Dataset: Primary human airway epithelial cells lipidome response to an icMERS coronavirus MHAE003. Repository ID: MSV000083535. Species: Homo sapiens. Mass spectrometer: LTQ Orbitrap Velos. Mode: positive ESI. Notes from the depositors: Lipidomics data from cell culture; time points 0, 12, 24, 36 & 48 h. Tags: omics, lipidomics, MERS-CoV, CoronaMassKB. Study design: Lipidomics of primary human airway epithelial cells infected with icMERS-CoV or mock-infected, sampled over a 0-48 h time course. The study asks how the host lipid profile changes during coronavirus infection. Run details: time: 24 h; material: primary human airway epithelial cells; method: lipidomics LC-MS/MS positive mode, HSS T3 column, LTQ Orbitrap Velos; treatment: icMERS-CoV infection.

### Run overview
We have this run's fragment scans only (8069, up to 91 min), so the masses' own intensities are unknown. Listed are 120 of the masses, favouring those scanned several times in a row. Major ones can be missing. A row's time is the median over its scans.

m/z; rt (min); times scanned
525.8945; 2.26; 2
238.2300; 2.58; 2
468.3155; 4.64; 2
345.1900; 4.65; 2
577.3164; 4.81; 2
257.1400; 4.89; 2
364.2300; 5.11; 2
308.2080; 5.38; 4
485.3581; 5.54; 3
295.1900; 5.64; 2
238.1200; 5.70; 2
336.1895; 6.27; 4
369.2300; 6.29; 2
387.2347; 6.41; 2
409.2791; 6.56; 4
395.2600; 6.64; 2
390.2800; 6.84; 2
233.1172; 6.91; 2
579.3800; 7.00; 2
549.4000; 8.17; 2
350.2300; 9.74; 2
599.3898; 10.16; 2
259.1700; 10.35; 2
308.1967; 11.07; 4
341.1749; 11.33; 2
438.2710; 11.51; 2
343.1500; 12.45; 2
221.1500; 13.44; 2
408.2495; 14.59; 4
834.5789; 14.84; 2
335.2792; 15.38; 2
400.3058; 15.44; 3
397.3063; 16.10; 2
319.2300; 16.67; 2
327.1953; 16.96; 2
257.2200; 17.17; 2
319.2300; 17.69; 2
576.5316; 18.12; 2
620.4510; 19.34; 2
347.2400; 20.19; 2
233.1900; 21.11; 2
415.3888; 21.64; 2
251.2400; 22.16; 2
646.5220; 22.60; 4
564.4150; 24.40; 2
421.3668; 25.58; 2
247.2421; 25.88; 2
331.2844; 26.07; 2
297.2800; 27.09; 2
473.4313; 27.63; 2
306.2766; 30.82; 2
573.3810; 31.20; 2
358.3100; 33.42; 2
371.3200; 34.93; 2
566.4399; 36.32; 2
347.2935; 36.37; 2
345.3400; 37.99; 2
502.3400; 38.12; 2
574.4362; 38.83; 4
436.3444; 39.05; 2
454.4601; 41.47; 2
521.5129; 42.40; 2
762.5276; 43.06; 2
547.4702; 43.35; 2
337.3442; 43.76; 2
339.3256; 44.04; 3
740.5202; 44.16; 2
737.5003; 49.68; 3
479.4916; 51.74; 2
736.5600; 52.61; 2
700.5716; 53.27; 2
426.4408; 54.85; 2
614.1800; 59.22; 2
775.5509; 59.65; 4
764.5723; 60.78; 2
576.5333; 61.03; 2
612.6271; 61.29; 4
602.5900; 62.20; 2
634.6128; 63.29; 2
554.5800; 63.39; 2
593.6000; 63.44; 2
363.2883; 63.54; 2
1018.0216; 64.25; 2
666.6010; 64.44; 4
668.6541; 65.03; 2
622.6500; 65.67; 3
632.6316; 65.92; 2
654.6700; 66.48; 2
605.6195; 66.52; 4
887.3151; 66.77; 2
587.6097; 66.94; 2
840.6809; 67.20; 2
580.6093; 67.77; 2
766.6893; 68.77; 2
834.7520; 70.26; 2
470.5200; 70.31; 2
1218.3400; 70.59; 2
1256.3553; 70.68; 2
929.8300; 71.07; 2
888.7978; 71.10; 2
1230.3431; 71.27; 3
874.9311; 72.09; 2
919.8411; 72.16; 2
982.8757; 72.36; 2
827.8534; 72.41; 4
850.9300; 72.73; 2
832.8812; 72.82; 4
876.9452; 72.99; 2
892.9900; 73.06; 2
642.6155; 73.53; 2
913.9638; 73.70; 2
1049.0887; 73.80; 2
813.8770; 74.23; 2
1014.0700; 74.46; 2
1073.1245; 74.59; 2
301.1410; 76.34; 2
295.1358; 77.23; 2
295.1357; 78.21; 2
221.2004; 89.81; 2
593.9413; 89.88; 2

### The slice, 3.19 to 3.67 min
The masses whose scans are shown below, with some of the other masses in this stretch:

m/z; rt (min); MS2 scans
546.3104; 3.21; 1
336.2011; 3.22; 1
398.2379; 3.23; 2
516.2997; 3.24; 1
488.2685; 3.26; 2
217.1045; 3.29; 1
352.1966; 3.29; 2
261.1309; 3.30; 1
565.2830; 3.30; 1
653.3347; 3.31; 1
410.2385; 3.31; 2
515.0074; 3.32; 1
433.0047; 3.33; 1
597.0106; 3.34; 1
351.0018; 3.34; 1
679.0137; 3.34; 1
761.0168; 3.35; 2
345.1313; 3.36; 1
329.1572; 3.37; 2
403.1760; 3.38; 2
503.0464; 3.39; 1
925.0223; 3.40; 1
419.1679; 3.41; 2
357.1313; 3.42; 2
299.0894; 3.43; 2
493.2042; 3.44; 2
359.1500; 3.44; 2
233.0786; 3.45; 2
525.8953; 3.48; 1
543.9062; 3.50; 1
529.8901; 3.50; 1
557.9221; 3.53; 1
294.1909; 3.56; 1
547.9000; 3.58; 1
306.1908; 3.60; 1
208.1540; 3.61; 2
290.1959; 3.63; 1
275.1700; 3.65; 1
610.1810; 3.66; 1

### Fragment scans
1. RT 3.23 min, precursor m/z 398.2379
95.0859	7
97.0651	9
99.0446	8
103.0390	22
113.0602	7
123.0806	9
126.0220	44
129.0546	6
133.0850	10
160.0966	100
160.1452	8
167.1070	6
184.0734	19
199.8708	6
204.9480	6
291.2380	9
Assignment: Best ion formula, uncertain: C17H36NO9+. Another ion of the same compound would help confirm this. (p = 0.62).
Annotated peaks: 167.1070 C10H15O2+; 160.0966 C7H14NO3+; 133.0850 C6H13O3+; 129.0546 C6H9O3+; 123.0806 C8H11O+; 113.0602 C6H9O2+; 103.0390 C4H7O3+; 99.0446 C5H7O2+; 97.0651 C6H9O+; 95.0859 C7H11+

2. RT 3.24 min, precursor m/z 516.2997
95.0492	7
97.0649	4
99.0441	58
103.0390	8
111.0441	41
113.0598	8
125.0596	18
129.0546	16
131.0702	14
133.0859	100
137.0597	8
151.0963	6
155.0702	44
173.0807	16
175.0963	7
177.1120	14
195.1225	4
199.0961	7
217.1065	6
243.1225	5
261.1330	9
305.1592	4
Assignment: C22H46NO12+; most likely C22H42O12 as [M+NH4]+. No structure assigned. (p = 0.81).
Annotated peaks: 261.1330 C12H21O6+; 243.1225 C12H19O5+; 217.1065 C10H17O5+; 199.0961 C10H15O4+; 177.1120 C8H17O4+; 175.0963 C8H15O4+; 173.0807 C8H13O4+; 155.0702 C8H11O3+; 151.0963 C6H15O4+; 137.0597 C8H9O2+; 133.0859 C6H13O3+; 131.0702 C6H11O3+; 129.0546 C6H9O3+; 125.0596 C7H9O2+; 113.0598 C6H9O2+; 111.0441 C6H7O2+; 103.0390 C4H7O3+; 99.0441 C5H7O2+; 95.0492 C6H7O+
Candidates for C22H42O12 [M+NH4]+, with the chance of each: OCCOCCOCCOCCOC1COC2C(OCCOCCOCCOCCO)COC12, p=11%; O=C(CCCCC(=O)OCCOCCOCCOCCO)OCCOCCOCCOCCO, p=5%; not listed, p=84%

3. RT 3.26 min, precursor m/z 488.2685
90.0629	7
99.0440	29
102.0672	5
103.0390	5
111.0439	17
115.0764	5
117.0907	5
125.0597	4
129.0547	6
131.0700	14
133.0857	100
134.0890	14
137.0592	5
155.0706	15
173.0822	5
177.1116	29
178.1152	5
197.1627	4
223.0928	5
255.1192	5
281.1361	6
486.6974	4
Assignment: Best ion formula, uncertain: C20H42NO12+. (p = 0.51).
Annotated peaks: 177.1116 C8H17O4+; 155.0706 C8H11O3+; 137.0592 C8H9O2+; 133.0857 C6H13O3+; 131.0700 C6H11O3+; 129.0547 C6H9O3+; 125.0597 C7H9O2+; 117.0907 C6H13O2+; 115.0764 C6H11O2+; 111.0439 C6H7O2+; 103.0390 C4H7O3+; 99.0440 C5H7O2+

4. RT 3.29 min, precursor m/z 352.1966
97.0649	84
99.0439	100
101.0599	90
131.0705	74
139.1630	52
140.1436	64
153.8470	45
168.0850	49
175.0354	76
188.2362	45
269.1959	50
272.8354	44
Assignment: The ion is C15H30NO8+. A better scan would help confirm this. (p = 0.92).
Annotated peaks: 131.0705 C6H11O3+; 101.0599 C5H9O2+; 99.0439 C5H7O2+; 97.0649 C6H9O+

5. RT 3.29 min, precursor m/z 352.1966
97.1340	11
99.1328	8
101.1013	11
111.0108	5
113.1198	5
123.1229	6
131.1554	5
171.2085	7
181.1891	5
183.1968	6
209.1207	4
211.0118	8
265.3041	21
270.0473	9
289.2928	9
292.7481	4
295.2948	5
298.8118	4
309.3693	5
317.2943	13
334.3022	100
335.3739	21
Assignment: Best ion formula, uncertain: C15H30NO8+. A better scan would help confirm this. Much of the strong signal is not assigned to this ion.

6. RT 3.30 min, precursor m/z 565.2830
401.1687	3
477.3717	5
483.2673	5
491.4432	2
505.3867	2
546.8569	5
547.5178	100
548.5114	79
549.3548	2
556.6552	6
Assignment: Best ion formula, uncertain: C24H46NaO13+. Another ion of the same compound would help confirm this.

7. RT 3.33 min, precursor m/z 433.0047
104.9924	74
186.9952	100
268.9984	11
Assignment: Probably not a sample metabolite as such: salt cluster ion, C10H15O10Na6+. (p = 0.87)

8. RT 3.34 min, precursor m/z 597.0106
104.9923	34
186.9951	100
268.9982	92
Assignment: Probably not a sample metabolite as such: salt cluster ion, C14H21O14Na8+. (p = 0.94)

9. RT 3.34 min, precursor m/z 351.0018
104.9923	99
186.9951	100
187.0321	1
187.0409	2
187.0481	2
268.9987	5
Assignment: Probably not a sample metabolite as such: salt cluster ion, C8H12O8Na5+. (p = 0.97)

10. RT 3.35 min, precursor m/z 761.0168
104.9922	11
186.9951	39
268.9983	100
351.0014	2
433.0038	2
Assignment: Probably not a sample metabolite as such: salt cluster ion, C18H27O18Na10+. (p = 0.85)

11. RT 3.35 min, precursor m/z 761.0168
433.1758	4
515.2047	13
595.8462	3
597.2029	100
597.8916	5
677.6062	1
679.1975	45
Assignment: Probably not a sample metabolite as such: salt cluster ion, C18H27O18Na10+. A better scan would help confirm this. (p = 0.84)

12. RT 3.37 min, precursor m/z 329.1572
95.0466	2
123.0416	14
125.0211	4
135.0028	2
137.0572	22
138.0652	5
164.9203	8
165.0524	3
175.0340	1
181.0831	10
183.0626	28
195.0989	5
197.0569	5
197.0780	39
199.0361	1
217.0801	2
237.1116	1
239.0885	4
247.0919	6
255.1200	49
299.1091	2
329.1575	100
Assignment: C14H26NaO7+; most likely C14H26O7 as [M+Na]+. No structure assigned. (p = 0.72).
Annotated peaks: 329.1575 precursor; 255.1200 C11H20NaO5+; 239.0885 C10H16NaO5+; 197.0780 C8H14NaO4+; 195.0989 C9H16NaO3+; 183.0626 C7H12NaO4+; 181.0831 C8H14NaO3+; 165.0524 C7H10NaO3+; 137.0572 C6H10NaO2+; 125.0211 C4H6NaO3+; 123.0416 C5H8NaO2+

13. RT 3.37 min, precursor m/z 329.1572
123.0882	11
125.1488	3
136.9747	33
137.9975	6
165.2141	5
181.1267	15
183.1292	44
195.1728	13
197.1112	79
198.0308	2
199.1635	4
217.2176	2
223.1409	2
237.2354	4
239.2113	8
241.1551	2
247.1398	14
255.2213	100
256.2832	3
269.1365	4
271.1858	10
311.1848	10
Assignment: Best ion formula, uncertain: C14H26NaO7+. A better scan would help confirm this. Much of the strong signal is not assigned to this ion.

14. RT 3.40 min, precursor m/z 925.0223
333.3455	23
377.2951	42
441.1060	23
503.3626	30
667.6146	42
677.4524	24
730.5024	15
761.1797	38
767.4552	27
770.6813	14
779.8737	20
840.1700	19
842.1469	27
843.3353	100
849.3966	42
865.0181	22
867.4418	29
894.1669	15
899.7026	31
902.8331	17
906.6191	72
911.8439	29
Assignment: Probably not a sample metabolite as such: salt cluster ion, C22H33O22Na12+. A better scan would help confirm this. (p = 0.84)

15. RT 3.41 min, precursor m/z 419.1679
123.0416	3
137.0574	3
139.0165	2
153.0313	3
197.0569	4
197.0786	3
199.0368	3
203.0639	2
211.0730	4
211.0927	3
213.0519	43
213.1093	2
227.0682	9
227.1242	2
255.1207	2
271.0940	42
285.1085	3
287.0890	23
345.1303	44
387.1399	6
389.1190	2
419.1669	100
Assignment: Tentative formulas, best first: C20H28NaO8+ 0.13. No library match.

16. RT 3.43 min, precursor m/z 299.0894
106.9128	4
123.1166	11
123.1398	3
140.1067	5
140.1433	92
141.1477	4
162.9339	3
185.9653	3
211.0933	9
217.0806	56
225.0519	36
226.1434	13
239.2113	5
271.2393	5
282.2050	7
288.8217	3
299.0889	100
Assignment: No formula scored well. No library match.

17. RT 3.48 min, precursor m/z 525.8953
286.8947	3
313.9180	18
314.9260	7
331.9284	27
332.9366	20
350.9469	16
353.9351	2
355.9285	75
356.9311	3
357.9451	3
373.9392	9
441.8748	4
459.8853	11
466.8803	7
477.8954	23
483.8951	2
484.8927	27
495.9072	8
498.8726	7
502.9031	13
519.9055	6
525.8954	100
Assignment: Reads as inorganic or metal-containing ion. (p = 0.80)

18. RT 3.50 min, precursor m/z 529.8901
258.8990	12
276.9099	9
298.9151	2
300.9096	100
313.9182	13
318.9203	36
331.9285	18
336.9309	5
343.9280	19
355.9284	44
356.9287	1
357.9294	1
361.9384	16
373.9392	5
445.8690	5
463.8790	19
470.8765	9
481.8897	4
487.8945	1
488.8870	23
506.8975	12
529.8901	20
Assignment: Reads as inorganic or metal-containing ion. (p = 0.80)

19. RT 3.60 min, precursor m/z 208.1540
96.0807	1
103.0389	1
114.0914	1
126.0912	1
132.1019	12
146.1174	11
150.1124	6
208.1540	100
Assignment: The ion is C9H22NO4+. (p = 1.00).
Annotated peaks: 208.1540 precursor; 150.1124 C6H16NO3+; 146.1174 C7H16NO2+; 132.1019 C6H14NO2+; 126.0912 C7H12NO+; 114.0914 C6H12NO+; 103.0389 C4H7O3+; 96.0807 C6H10N+
Candidates for C9H22NO4 [M]+, with the chance of each: tris(2-hydroxyethyl)-(2-hydroxypropyl)azanium, CC(O)C[N+](CCO)(CCO)CCO, p=19%; tris(2-hydroxyethyl)-(3-hydroxypropyl)azanium, OCCC[N+](CCO)(CCO)CCO, p=9%; not listed, p=72%

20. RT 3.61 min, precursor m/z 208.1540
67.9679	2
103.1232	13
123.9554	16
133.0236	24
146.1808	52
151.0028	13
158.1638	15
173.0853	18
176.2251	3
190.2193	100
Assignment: The ion is C9H22NO4+. A better scan would help confirm this. Much of the strong signal is not assigned to this ion.

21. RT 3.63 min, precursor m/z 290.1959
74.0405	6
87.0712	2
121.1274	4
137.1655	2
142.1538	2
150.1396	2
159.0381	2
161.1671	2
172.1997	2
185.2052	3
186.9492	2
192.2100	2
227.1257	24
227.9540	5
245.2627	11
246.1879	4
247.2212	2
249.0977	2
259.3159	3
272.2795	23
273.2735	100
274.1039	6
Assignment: Best ion formula, uncertain: C14H28NO5+. A better scan would help confirm this. Much of the strong signal is not assigned to this ion.

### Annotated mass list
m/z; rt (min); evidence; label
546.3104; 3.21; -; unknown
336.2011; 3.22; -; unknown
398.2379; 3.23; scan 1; tentatively C17H36NO9+
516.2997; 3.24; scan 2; probably C22H42O12 [M+NH4]+
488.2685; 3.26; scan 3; tentatively C20H42NO12+
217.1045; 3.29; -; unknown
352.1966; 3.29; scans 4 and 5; probably C15H30NO8+
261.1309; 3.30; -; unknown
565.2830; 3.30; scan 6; tentatively C24H46NaO13+
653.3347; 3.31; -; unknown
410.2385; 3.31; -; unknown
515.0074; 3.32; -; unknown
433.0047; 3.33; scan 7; probably a salt cluster ion
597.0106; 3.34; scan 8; probably a salt cluster ion
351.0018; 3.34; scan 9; probably a salt cluster ion
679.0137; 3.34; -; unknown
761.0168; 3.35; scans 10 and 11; probably a salt cluster ion
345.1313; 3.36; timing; probably [M+K]+ of the molecule that gives 329.1572 (C14H26O7)
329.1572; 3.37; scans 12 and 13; probably C14H26O7 [M+Na]+
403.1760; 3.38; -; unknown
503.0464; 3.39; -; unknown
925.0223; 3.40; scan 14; probably a salt cluster ion
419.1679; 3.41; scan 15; unknown
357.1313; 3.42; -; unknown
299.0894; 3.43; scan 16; unknown
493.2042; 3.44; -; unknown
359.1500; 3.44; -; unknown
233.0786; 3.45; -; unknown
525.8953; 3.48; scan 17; probably an inorganic or metal-containing ion
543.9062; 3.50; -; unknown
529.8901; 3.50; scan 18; probably an inorganic or metal-containing ion
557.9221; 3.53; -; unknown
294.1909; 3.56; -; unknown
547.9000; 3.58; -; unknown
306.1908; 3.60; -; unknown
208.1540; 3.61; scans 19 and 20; C9H22NO4+
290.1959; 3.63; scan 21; tentatively C14H28NO5+ (the spectrum may be mixed)
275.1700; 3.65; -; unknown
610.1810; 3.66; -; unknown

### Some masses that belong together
- At 3.37 min, 2 masses probably come from one molecule, C14H26O7: 329.1572 [M+Na]+ and 345.1313 [M+K]+.